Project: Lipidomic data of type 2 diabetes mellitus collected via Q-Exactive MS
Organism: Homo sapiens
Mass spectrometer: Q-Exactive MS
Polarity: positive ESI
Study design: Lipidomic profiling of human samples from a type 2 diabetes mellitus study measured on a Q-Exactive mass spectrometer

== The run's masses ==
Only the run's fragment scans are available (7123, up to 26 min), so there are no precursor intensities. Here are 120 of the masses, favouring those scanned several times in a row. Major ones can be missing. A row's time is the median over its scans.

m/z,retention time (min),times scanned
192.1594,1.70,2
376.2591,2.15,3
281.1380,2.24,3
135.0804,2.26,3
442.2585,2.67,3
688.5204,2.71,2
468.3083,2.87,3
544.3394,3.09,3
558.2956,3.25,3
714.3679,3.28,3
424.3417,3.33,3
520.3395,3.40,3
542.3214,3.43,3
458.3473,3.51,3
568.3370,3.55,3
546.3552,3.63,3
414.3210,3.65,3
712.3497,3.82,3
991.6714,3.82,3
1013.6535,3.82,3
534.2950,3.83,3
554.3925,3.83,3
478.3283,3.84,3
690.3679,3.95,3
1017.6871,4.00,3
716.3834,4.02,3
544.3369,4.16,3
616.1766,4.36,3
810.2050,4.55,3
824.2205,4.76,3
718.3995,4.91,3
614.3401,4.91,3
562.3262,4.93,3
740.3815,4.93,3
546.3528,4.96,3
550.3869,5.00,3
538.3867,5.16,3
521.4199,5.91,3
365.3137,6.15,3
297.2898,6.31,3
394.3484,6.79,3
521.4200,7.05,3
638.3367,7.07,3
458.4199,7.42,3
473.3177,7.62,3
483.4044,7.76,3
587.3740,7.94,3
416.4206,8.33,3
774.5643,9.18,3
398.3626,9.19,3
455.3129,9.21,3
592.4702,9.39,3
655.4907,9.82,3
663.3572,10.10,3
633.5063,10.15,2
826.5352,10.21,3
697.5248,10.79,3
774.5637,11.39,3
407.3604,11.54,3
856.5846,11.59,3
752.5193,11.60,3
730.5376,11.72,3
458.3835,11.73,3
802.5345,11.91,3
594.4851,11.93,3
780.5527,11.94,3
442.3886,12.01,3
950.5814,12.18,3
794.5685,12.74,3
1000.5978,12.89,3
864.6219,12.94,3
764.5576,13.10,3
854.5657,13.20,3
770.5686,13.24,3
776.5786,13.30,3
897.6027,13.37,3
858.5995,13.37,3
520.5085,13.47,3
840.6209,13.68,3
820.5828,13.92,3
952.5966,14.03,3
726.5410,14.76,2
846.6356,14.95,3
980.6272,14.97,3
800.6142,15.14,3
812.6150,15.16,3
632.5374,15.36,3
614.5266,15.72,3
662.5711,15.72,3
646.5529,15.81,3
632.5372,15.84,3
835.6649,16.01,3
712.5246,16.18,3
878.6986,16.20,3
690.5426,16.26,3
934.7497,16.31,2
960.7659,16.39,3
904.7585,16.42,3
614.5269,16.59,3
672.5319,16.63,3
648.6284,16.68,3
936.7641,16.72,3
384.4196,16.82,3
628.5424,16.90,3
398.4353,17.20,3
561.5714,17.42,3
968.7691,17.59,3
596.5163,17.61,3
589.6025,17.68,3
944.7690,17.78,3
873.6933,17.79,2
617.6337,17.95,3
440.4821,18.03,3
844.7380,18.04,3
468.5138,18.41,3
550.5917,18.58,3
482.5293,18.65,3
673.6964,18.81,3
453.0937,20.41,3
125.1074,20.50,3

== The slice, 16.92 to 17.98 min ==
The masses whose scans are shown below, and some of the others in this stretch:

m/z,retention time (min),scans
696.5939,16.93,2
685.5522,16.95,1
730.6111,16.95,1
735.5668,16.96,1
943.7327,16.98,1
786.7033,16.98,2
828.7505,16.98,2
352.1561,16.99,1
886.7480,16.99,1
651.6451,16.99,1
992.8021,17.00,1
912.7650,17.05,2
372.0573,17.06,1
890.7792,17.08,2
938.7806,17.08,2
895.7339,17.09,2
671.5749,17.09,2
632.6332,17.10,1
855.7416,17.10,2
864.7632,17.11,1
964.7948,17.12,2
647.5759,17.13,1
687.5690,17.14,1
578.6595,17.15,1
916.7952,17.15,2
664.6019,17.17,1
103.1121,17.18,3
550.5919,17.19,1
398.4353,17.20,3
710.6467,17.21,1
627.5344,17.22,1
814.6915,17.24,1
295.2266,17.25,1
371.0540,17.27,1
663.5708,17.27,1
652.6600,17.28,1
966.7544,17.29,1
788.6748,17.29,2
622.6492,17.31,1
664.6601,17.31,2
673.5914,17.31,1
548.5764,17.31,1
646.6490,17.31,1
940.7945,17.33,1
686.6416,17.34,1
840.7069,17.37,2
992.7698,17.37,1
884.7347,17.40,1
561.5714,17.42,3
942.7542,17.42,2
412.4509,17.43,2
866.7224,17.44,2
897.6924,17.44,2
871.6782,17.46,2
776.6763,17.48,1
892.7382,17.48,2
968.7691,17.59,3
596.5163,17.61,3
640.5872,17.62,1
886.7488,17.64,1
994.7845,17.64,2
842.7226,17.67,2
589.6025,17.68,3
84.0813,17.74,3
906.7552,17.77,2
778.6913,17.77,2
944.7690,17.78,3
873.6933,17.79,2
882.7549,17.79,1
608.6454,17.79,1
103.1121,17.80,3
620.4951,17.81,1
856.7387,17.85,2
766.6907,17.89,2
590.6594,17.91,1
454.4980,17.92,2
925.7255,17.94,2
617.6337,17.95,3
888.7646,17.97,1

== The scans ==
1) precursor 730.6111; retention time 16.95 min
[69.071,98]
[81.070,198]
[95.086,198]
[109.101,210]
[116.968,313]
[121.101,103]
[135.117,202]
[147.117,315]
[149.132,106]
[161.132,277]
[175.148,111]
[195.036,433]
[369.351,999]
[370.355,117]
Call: Small ions: 149.132 C11H17+, 135.117 C10H15+, 121.101 C9H13+, 109.101 C8H13+, 95.086 C7H11+, 81.070 C6H9+, 69.071 C5H9+. No formula scored well. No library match.

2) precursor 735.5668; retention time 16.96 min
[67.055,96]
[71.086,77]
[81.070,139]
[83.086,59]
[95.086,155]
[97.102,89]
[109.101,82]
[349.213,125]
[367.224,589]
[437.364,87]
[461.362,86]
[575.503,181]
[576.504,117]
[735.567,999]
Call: Small ions: 109.101 C8H13+, 97.102 C7H13+, 95.086 C7H11+, 83.086 C6H11+, 81.070 C6H9+, 71.086 C5H11+, 67.055 C5H7+. No formula scored well. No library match.

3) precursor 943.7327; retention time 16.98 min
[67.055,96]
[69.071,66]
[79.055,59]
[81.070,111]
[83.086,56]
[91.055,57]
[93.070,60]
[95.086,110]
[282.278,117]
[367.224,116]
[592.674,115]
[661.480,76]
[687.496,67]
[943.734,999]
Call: Small ions: 95.086 C7H11+, 93.070 C7H9+, 91.055 C7H7+, 83.086 C6H11+, 81.070 C6H9+, 79.055 C6H7+, 69.071 C5H9+, 67.055 C5H7+. No formula scored well. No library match.

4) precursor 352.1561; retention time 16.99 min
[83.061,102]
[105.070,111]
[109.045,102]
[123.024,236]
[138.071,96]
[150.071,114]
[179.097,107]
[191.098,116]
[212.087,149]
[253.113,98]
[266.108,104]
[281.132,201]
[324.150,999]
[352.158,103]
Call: Small ions: 105.070 C8H9+, 83.061 C4H7N2+. No formula scored well. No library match.

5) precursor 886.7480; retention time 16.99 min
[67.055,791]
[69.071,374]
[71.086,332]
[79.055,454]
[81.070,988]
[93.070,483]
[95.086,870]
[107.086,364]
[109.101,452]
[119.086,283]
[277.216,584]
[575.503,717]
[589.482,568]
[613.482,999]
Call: Best ion formula, uncertain: C55H100NO7+.
Fragment ions: 67.055 C5H7+; 69.071 C5H9+; 71.086 C5H11+; 79.055 C6H7+; 81.070 C6H9+; 93.070 C7H9+; 95.086 C7H11+; 107.086 C8H11+; 109.101 C8H13+; 119.086 C9H11+; 277.216 C18H29O2+; 575.503 C37H67O4+; 613.482 C39H65O5+

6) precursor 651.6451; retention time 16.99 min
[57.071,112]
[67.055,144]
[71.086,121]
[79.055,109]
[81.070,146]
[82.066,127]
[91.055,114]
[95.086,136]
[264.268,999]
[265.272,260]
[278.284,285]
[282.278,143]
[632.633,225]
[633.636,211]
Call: Composition C42H84NO3+; not identified further. What was isolated is the M+1 isotope of that ion.

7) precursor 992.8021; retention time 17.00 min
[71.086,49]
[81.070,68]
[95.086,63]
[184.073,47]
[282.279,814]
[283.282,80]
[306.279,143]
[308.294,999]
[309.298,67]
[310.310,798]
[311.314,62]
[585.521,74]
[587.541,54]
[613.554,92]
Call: Small ions: 95.086 C7H11+, 81.070 C6H9+. No formula scored well. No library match.

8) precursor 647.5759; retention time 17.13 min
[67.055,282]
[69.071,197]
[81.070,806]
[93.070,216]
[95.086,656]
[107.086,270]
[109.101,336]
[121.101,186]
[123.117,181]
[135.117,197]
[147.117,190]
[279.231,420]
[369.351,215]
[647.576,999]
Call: Tentatively the lipid CE 18:3 (C45H74O2, [M+H]+). Confidence 0.58.
Fragment ions: 67.055 C5H7+; 69.071 C5H9+; 81.070 C6H9+; 93.070 C7H9+; 95.086 C7H11+; 107.086 C8H11+; 109.101 C8H13+; 121.101 C9H13+; 123.117 C9H15+; 135.117 C10H15+; 147.117 C11H15+; 647.576 C45H75O2+ (precursor)

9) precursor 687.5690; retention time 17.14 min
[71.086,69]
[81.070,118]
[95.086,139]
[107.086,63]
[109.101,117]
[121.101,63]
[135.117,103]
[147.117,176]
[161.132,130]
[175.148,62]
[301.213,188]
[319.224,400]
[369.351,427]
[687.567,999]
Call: Best ion formula, uncertain: C45H76NaO3+. Confidence 0.57.
Fragment ions: 71.086 C5H11+; 81.070 C6H9+; 95.086 C7H11+; 107.086 C8H11+; 109.101 C8H13+; 121.101 C9H13+; 135.117 C10H15+; 147.117 C11H15+; 161.132 C12H17+; 175.148 C13H19+; 687.567 C45H76NaO3+ (precursor)

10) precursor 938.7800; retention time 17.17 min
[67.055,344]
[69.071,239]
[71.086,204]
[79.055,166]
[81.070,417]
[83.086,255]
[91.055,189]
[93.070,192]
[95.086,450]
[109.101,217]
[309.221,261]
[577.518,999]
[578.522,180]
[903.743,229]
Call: Best ion formula, uncertain: C57H105NNaO7+. This ion alone may not settle the call. Confidence 0.83.
Fragment ions: 67.055 C5H7+; 69.071 C5H9+; 71.086 C5H11+; 79.055 C6H7+; 81.070 C6H9+; 83.086 C6H11+; 91.055 C7H7+; 93.070 C7H9+; 95.086 C7H11+; 109.101 C8H13+

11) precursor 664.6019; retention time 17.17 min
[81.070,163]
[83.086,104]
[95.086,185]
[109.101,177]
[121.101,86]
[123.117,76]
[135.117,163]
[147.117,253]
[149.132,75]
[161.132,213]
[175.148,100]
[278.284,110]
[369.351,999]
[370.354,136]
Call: Comes out with scan 8, and the two masses fit one molecule, C45H74O2, as [M+H]+ there and [M+NH4]+ here. cholesteryl ester; CE 18:3; C45H74O2; [M+NH4]+.
Fragment ions: 81.070 C6H9+; 83.086 C6H11+; 95.086 C7H11+; 109.101 C8H13+; 121.101 C9H13+; 123.117 C9H15+; 135.117 C10H15+; 147.117 C11H15+; 149.132 C11H17+; 161.132 C12H17+; 175.148 C13H19+

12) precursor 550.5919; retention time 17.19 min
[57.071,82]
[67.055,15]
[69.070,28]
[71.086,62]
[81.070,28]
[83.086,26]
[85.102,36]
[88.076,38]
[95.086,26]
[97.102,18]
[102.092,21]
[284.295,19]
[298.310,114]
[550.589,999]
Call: Small ions: 102.092 C5H12NO+, 97.102 C7H13+, 95.086 C7H11+, 88.076 C4H10NO+, 85.102 C6H13+, 83.086 C6H11+, 81.070 C6H9+, 71.086 C5H11+, 69.070 C5H9+, 67.055 C5H7+. No formula scored well. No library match.

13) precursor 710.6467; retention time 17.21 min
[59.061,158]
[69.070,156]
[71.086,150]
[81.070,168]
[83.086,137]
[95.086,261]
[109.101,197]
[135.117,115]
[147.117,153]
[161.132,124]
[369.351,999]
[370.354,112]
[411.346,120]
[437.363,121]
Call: Best ion formula, uncertain: C47H84NO3+.

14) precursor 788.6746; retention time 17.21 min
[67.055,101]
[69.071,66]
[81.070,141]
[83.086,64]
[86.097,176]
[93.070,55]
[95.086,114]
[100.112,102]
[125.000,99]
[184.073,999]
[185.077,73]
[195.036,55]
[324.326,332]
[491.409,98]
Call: Small ions: 100.112 C6H14N+, 95.086 C7H11+, 93.070 C7H9+, 86.097 C5H12N+, 83.086 C6H11+, 81.070 C6H9+, 69.071 C5H9+, 67.055 C5H7+. No formula scored well. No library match.

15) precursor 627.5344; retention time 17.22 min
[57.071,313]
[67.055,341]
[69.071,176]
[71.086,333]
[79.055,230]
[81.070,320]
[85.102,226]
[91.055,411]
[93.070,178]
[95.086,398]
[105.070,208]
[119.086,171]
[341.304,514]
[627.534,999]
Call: Best ion formula, uncertain: C41H71O4+. Confidence 0.51.
Fragment ions: 57.071 C4H9+; 67.055 C5H7+; 69.071 C5H9+; 71.086 C5H11+; 79.055 C6H7+; 81.070 C6H9+; 85.102 C6H13+; 91.055 C7H7+; 93.070 C7H9+; 95.086 C7H11+; 105.070 C8H9+; 119.086 C9H11+; 627.534 C41H71O4+ (precursor)

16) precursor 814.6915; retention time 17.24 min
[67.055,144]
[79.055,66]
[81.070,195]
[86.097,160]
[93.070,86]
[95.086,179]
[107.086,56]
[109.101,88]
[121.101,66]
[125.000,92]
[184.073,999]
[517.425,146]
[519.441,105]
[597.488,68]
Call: Small ions: 121.101 C9H13+, 109.101 C8H13+, 107.086 C8H11+, 95.086 C7H11+, 93.070 C7H9+, 86.097 C5H12N+, 81.070 C6H9+, 79.055 C6H7+, 67.055 C5H7+. No formula scored well. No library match.

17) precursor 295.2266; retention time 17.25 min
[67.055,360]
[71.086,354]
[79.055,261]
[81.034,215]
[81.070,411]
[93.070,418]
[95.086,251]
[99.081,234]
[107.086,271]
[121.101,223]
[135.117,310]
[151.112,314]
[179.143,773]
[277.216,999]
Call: Composition C18H31O3+; not identified further. Confidence 1.00.
Fragment ions: 67.055 C5H7+; 71.086 C5H11+; 79.055 C6H7+; 81.034 C5H5O+; 81.070 C6H9+; 93.070 C7H9+; 95.086 C7H11+; 99.081 C6H11O+; 107.086 C8H11+; 121.101 C9H13+; 135.117 C10H15+; 151.112 C10H15O+; 179.143 C12H19O+

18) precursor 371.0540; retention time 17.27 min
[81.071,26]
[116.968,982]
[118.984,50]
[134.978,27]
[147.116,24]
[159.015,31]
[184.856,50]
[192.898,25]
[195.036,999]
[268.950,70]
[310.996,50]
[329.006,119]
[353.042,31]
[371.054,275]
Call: Likely metal adduct ion. Confidence 0.78.

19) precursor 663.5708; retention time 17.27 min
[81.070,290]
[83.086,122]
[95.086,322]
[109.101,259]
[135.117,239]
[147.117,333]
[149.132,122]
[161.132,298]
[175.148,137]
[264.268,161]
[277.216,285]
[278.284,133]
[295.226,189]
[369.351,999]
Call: Composition C45H75O3+; not identified further. Confidence 0.92. Class: Steroids and steroid derivatives.
Fragment ions: 81.070 C6H9+; 83.086 C6H11+; 95.086 C7H11+; 109.101 C8H13+; 135.117 C10H15+; 147.117 C11H15+; 149.132 C11H17+; 161.132 C12H17+; 175.148 C13H19+

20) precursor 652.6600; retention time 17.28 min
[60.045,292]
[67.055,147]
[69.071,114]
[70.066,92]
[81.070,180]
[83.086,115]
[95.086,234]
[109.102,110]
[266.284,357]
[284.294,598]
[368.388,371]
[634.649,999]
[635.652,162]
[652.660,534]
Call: Probably Cer 42:0;O2, C42H85NO3, as [M+H]+. Confidence 0.72.
Fragment ions: 60.045 C2H6NO+; 67.055 C5H7+; 69.071 C5H9+; 70.066 C4H8N+; 81.070 C6H9+; 83.086 C6H11+; 95.086 C7H11+; 109.102 C8H13+; 266.284 C18H36N+; 368.388 C24H50NO+; 634.649 C42H84NO2+; 652.660 C42H86NO3+ (precursor)

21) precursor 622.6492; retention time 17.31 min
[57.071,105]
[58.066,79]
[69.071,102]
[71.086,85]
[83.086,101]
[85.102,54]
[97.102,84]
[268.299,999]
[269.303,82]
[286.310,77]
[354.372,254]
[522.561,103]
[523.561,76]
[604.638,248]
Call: Ion C41H84NO2+, likely [M+H]+ of C41H83NO2; structure open.

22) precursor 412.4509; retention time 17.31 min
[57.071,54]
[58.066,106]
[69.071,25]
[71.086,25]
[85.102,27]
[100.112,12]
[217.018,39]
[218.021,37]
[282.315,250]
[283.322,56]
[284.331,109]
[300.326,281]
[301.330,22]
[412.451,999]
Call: Ion C27H58NO+, likely [M]+ of C27H58NO; structure open.

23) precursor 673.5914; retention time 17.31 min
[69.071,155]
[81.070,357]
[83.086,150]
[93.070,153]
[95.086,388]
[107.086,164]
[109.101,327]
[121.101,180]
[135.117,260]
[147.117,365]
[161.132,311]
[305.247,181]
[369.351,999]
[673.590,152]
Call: Composition C47H77O2+; not identified further. Confidence 0.92. Class: Steroids and steroid derivatives.
Fragment ions: 69.071 C5H9+; 81.070 C6H9+; 83.086 C6H11+; 93.070 C7H9+; 95.086 C7H11+; 107.086 C8H11+; 109.101 C8H13+; 121.101 C9H13+; 135.117 C10H15+; 147.117 C11H15+; 161.132 C12H17+; 305.247 C20H33O2+; 673.590 C47H77O2+ (precursor)

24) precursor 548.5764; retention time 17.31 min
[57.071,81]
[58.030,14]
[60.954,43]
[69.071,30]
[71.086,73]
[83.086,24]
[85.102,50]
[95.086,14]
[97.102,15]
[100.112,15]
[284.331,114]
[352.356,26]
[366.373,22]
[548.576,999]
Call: Ion C37H74NO+, likely [M+H]+ of C37H73NO; structure open. Confidence 0.88. Class: Fatty Acyls.
Fragment ions: 57.071 C4H9+; 58.030 C2H4NO+; 69.071 C5H9+; 71.086 C5H11+; 83.086 C6H11+; 85.102 C6H13+; 95.086 C7H11+; 97.102 C7H13+; 100.112 C6H14N+; 366.373 C24H48NO+; 548.576 C37H74NO+ (precursor)
Structure candidates for C37H73NO [M+H]+, most likely first: CCCCCCCCC=CCCCCCCCC(=O)N(C)CCCCCCCCCCCCCCCCCC (in silico) 0.07; CCCCCCCCC=CCCCCCCCC(=O)NCCCCCCCCCCCCCCCCCCC (in silico) 0.05; something else 0.88

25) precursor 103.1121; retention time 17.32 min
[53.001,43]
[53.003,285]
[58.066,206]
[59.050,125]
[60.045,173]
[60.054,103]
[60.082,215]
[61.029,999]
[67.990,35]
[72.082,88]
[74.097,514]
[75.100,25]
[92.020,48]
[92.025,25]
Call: Small ions: 74.097 C4H12N+. No formula scored well. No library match.

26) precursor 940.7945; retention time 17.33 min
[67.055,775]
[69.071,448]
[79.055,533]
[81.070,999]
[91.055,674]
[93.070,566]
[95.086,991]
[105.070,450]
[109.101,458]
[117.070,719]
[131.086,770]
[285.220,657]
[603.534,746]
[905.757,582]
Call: Best ion formula, uncertain: C57H107NNaO7+. This ion alone may not settle the call. Confidence 0.57.
Fragment ions: 67.055 C5H7+; 69.071 C5H9+; 79.055 C6H7+; 81.070 C6H9+; 91.055 C7H7+; 93.070 C7H9+; 95.086 C7H11+; 105.070 C8H9+; 109.101 C8H13+; 117.070 C9H9+; 131.086 C10H11+; 285.220 C18H30NaO+; 603.534 C37H72NaO4+

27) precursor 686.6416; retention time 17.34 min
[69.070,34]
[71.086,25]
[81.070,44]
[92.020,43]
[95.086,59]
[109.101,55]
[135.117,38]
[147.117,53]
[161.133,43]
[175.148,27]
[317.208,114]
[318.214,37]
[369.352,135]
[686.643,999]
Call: Tentatively the lipid Cer 43:1;O2 (C43H85NO3, [M+Na]+). This ion alone may not settle the call. Confidence 0.68.
Fragment ions: 69.070 C5H9+; 71.086 C5H11+; 81.070 C6H9+; 95.086 C7H11+; 109.101 C8H13+; 135.117 C10H15+; 147.117 C11H15+; 161.133 C12H17+; 175.148 C13H19+; 369.352 C27H45+; 686.643 C43H85NNaO3+ (precursor)

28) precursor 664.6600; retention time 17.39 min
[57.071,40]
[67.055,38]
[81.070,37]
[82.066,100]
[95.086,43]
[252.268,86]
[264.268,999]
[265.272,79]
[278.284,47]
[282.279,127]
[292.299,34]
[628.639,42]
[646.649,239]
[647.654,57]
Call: Elutes with scan 27, and together they fit one molecule, C43H85NO3, as [M+Na]+ there and [M+H]+ here. Lipid: Cer 18:1;O2/25:0 (C43H85NO3, [M+H]+). Double-bond positions are not determined.
Fragment ions: 82.066 C5H8N+; 95.086 C7H11+; 252.268 C17H34N+; 282.279 C18H36NO+; 628.639 C43H82NO+; 646.649 C43H84NO2+

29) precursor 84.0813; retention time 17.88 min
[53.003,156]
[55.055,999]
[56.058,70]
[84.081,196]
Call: Best ion formula, uncertain: C5H10N+. Confidence 0.85.
Fragment ions: 55.055 C4H7+; 84.081 C5H10N+ (precursor)

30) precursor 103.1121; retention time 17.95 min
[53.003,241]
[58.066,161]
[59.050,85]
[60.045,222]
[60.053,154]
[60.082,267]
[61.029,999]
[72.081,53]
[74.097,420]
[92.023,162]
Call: Small ions: 74.097 C4H12N+, 72.081 C4H10N+. No formula scored well. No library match.

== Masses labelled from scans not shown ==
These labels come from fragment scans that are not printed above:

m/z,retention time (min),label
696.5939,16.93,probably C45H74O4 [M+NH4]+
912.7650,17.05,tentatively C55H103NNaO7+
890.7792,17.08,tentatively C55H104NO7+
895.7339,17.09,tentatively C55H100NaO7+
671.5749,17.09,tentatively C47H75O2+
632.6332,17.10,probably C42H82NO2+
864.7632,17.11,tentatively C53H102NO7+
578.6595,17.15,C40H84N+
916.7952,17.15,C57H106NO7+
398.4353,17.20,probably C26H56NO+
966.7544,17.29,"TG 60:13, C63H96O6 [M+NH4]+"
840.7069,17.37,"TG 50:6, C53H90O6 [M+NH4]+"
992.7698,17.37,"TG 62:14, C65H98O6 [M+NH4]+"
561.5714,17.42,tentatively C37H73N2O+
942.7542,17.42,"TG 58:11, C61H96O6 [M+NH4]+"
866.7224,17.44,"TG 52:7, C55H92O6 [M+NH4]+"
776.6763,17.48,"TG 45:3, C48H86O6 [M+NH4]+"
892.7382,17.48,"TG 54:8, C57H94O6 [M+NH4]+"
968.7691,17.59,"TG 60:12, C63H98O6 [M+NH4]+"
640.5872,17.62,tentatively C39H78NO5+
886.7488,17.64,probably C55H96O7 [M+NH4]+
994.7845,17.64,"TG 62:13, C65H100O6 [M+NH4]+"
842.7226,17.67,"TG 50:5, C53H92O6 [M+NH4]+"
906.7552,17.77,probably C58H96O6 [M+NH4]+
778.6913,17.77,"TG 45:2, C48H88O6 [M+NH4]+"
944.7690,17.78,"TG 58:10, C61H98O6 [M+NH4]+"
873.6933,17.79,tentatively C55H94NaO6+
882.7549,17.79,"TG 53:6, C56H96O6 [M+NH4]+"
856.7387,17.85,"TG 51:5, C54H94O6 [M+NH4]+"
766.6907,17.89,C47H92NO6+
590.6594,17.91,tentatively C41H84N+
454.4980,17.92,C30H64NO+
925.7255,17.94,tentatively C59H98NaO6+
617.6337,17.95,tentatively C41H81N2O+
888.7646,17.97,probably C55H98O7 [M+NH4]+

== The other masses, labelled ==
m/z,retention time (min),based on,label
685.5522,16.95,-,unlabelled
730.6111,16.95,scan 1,unlabelled
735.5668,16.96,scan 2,unlabelled
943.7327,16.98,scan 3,unlabelled
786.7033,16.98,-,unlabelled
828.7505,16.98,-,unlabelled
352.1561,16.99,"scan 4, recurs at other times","unlabelled (perhaps background, or a peak's tail)"
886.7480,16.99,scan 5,tentatively C55H100NO7+
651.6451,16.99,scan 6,perhaps an isotope peak of C42H84NO3+
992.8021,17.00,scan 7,unlabelled
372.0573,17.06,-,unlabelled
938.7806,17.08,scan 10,tentatively C57H105NNaO7+
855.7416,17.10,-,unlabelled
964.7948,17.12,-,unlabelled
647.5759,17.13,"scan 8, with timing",probably [M+H]+ of the molecule that gives 664.6019 (CE 18:3)
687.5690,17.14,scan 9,tentatively C45H76NaO3+
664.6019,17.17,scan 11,"CE 18:3, C45H74O2 [M+NH4]+"
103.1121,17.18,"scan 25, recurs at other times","unlabelled (perhaps background, or a peak's tail)"
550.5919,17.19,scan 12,unlabelled
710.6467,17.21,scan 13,tentatively C47H84NO3+
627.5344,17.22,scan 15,tentatively C41H71O4+
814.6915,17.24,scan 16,unlabelled
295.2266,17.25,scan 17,C18H31O3+
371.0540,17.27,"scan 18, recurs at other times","probably a metal adduct ion (perhaps background, or a peak's tail)"
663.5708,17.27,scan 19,C45H75O3+
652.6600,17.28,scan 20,"likely Cer 42:0;O2, C42H85NO3 [M+H]+"
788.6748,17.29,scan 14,unlabelled
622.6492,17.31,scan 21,probably C41H83NO2 [M+H]+
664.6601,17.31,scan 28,"Cer 18:1;O2/25:0, C43H85NO3 [M+H]+"
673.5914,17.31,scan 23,C47H77O2+
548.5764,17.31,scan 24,probably C37H73NO [M+H]+
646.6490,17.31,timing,probably [M+H-H2O]+ of the molecule that gives 664.6601 (Cer 18:1;O2/25:0)
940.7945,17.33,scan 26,tentatively C57H107NNaO7+
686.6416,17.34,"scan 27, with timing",probably [M+Na]+ of the molecule that gives 664.6601 (Cer 18:1;O2/25:0)
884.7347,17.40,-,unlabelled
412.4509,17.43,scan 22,probably C27H58NO [M]+
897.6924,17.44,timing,probably [M+Na]+ of the molecule that gives 892.7382 (TG 54:8)
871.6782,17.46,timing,probably [M+Na]+ of the molecule that gives 866.7224 (TG 52:7)
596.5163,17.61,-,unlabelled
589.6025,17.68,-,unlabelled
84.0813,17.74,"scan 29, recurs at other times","tentatively C5H10N+ (perhaps background, or a peak's tail)"
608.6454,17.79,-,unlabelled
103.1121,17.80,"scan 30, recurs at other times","unlabelled (perhaps background, or a peak's tail)"
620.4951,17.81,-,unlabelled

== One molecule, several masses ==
- At 17.17 min, 2 masses probably come from one molecule, CE 18:3 (C45H74O2): 664.6019 [M+NH4]+ and 647.5759 [M+H]+.
- At 17.31 min, 3 masses probably come from one molecule, Cer 18:1;O2/25:0 (C43H85NO3): 664.6601 [M+H]+, 686.6416 [M+Na]+ and 646.6490 [M+H-H2O]+.
- At 17.44 min, 2 masses probably come from one molecule, TG 52:7 (C55H92O6): 866.7224 [M+NH4]+ and 871.6782 [M+Na]+.
- At 17.48 min, 2 masses probably come from one molecule, TG 54:8 (C57H94O6): 892.7382 [M+NH4]+ and 897.6924 [M+Na]+.